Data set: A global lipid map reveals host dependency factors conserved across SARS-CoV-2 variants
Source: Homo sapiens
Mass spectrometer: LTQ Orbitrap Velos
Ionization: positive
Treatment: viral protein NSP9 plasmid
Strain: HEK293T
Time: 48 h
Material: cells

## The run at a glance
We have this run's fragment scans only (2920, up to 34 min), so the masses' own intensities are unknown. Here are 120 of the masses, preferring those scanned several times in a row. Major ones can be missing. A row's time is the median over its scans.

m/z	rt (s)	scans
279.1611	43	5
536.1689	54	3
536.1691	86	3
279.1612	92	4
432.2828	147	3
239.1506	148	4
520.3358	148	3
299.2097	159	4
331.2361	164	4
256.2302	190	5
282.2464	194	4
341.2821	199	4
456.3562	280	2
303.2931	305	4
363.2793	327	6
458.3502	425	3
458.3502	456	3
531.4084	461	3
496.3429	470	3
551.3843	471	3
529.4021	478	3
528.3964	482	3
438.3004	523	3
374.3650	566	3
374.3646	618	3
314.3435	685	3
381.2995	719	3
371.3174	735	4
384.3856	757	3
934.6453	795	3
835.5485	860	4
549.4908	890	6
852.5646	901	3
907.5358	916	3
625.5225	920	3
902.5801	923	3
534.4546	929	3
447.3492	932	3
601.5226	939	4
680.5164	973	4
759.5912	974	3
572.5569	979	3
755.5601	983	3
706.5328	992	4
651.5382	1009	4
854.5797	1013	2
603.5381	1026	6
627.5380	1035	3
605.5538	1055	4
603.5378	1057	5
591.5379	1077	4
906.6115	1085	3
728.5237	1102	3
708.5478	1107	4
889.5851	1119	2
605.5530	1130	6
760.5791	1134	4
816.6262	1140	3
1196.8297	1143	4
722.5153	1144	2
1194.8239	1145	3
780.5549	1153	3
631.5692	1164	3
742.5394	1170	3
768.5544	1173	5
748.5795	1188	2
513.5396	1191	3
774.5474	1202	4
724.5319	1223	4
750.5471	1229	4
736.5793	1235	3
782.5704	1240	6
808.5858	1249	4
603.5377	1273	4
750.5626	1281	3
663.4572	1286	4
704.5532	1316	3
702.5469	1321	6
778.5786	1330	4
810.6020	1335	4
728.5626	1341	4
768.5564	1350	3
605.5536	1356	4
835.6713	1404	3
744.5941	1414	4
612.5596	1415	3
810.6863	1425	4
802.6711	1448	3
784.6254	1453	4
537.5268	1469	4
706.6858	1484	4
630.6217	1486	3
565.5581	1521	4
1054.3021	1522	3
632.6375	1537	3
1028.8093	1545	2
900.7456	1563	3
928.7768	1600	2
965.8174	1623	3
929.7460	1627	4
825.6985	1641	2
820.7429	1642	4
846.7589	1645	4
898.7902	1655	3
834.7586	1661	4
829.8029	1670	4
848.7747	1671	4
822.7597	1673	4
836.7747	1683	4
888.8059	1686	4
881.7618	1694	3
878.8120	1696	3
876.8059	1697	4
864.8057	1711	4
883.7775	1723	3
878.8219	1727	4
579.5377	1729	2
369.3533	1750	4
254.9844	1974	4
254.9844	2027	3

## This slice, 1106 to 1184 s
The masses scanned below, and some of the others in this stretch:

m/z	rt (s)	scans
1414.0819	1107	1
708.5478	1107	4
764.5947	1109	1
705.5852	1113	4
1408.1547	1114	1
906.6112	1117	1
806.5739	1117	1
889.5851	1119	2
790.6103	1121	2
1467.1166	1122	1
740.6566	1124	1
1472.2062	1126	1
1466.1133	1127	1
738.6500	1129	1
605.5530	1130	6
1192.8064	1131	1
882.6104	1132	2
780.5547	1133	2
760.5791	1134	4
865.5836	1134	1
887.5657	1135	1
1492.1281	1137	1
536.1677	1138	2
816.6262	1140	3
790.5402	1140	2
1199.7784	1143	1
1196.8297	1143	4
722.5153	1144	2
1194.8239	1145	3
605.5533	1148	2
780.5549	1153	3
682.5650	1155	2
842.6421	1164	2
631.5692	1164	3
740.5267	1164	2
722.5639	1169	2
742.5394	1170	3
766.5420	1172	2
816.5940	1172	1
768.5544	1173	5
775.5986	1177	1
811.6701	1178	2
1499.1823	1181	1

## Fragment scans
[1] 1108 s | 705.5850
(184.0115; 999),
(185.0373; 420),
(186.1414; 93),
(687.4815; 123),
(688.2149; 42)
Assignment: Best ion formula, uncertain: C47H77O4+. A better scan would help confirm this. Some main peaks are unassigned, so the spectrum may be mixed.

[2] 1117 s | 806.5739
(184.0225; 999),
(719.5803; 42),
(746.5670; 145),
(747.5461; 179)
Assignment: Best ion formula, uncertain: C46H81NO8P+. A better scan would help confirm this.

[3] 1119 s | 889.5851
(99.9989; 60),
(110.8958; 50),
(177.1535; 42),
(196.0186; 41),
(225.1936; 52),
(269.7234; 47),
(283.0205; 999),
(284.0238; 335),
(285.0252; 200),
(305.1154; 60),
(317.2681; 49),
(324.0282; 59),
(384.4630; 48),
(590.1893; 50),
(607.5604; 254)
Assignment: Best ion formula, uncertain: C47H86O13P+. A better scan would help confirm this.

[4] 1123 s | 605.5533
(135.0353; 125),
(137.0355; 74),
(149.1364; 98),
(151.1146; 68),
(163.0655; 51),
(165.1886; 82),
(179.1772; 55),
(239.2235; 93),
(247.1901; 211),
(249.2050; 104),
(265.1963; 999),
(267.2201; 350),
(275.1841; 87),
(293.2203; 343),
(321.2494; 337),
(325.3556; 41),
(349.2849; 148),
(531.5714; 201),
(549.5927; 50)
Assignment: Best ion formula, uncertain: C39H73O4+. Some main peaks are unassigned, so the spectrum may be mixed.

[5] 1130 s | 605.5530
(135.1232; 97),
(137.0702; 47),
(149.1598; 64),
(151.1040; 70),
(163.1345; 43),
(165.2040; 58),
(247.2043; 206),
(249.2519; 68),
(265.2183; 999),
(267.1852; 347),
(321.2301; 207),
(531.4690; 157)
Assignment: Best ion formula, uncertain: C39H73O4+. Estimated probability 0.58.

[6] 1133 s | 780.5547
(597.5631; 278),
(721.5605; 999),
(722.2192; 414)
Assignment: Composition C42H80NNaO8P+; not identified further. A better scan would help confirm this.

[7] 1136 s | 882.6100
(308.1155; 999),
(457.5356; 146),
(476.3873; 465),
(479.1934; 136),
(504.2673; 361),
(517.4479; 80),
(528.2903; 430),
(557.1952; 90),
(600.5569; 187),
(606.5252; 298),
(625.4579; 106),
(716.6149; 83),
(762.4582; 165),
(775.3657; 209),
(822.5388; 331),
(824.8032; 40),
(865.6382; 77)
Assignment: Best ion formula, uncertain: C45H89NO13P+. Another ion of the same compound would help confirm this.

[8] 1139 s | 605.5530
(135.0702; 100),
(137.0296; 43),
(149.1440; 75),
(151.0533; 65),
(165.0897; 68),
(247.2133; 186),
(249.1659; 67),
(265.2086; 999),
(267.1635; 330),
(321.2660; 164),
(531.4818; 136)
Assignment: Best ion formula, uncertain: C39H73O4+. A better scan would help confirm this. Some main peaks are unassigned, so the spectrum may be mixed.

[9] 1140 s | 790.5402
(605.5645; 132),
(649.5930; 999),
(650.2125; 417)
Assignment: Best ion formula, uncertain: C43H78NNaO8P+. Some main peaks are unassigned, so the spectrum may be mixed.

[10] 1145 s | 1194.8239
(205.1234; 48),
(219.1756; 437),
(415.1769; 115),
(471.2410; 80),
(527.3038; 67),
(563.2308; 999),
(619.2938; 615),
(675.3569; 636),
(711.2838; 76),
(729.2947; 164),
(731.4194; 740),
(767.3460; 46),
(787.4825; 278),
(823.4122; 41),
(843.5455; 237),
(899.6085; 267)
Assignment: Best ion formula, uncertain: C73H112NO12+. Estimated probability 0.35.

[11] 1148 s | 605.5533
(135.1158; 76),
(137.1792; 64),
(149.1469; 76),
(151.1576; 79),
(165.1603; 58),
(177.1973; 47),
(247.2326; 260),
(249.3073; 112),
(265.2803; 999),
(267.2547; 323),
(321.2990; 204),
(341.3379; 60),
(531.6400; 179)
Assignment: Best ion formula, uncertain: C39H73O4+. Some main peaks are unassigned, so the spectrum may be mixed.

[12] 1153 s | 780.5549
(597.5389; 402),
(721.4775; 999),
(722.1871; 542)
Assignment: Best ion formula, uncertain: C42H80NNaO8P+.

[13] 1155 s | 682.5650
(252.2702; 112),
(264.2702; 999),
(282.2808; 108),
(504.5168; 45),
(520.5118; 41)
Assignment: Fragment formulas: 520.5118 C34H66NO2+, 504.5168 C34H66NO+, 282.2808 C18H36NO+, 264.2702 C18H34N+, 252.2702 C17H34N+. Probably HexCer 34:1;O2, C40H77NO8, as [M+H-H2O]+. Estimated probability 0.81.

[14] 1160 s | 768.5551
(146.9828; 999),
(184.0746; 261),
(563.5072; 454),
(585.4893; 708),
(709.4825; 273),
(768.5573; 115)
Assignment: Precursor loses C3H9N to 709.4825. Likely formula C41H80NO8P ([M+Na]+, ion C41H80NNaO8P+). Estimated probability 0.74.

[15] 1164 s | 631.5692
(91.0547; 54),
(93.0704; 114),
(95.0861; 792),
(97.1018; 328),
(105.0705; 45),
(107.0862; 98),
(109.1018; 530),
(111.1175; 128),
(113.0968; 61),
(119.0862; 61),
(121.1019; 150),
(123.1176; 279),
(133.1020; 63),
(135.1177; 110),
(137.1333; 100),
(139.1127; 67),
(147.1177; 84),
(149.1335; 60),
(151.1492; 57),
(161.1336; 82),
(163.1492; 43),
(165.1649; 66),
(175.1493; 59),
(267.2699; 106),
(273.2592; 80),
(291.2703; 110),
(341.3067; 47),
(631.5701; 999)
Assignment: Likely formula C41H76O5 ([M+H-H2O]+, ion C41H75O4+). Estimated probability 0.89. Class: Glycerolipids.

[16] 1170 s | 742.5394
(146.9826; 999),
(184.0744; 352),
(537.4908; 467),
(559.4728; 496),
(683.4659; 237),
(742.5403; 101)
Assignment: Precursor loses C3H9N to 683.4659. Fragments: 559.4728 C34H64NaO4+, 146.9826 C2H5NaO4P+. Probably PC 31:0, C39H78NO8P, as [M+Na]+. Estimated probability 0.82.

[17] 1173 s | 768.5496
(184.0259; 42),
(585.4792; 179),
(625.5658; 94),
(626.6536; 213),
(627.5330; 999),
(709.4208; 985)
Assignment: Best ion formula, uncertain: C43H77NO8P+. The selected precursor is its M+2 isotope peak.

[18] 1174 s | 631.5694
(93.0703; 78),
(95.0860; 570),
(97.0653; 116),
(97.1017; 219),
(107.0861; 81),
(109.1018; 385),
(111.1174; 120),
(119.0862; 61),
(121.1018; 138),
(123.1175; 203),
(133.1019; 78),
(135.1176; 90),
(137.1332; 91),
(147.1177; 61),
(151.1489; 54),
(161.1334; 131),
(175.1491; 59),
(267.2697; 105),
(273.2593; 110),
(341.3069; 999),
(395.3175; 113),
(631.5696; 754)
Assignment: Likely formula C41H76O5 ([M+H-H2O]+, ion C41H75O4+). Estimated probability 0.91. Class: Glycerolipids.

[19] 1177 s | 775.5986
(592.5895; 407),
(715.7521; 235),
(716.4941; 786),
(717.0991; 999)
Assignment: Best ion formula, uncertain: C42H84N2O8P+. A better scan would help confirm this. Some main peaks are unassigned, so the spectrum may be mixed.

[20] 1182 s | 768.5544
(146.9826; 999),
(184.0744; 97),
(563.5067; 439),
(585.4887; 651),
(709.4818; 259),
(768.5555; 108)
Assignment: Precursor loses C3H9N to 709.4818. Likely formula C41H80NO8P ([M+Na]+, ion C41H80NNaO8P+). Estimated probability 0.74. Class: Glycerophospholipids.

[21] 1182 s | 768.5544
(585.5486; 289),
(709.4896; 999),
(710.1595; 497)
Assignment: Best ion formula, uncertain: C41H80NNaO8P+. A better scan would help confirm this. Some main peaks are unassigned, so the spectrum may be mixed.

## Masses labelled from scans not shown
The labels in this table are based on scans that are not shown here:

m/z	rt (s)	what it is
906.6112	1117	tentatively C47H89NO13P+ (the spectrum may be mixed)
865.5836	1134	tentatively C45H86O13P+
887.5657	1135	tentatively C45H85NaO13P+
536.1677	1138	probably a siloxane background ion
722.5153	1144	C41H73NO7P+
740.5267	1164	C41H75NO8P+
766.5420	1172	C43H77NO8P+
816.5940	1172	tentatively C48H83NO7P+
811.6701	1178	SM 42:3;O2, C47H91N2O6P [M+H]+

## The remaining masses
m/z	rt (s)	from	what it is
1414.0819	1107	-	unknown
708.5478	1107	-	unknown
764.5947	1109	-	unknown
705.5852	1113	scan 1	tentatively C47H77O4+ (the spectrum may be mixed)
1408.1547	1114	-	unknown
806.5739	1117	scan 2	tentatively C46H81NO8P+
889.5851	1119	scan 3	tentatively C47H86O13P+
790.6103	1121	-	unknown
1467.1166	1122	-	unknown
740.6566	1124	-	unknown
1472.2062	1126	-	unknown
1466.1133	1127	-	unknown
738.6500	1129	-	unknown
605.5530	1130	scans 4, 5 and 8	tentatively C39H73O4+ (the spectrum may be mixed)
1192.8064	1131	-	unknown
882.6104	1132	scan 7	tentatively C45H89NO13P+
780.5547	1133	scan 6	probably C42H80NNaO8P+
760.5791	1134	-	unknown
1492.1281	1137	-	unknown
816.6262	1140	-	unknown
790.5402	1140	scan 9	tentatively C43H78NNaO8P+ (the spectrum may be mixed)
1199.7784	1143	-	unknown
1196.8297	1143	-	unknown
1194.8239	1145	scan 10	tentatively C73H112NO12+
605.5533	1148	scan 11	tentatively C39H73O4+ (the spectrum may be mixed)
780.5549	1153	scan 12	tentatively C42H80NNaO8P+
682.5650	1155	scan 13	likely HexCer 34:1;O2, C40H77NO8 [M+H-H2O]+
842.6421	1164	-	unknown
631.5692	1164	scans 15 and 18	probably C41H76O5 [M+H-H2O]+
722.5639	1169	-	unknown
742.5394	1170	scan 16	likely PC 31:0, C39H78NO8P [M+Na]+
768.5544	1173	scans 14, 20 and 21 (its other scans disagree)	probably C41H80NO8P [M+Na]+
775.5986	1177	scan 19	tentatively C42H84N2O8P+ (the spectrum may be mixed)
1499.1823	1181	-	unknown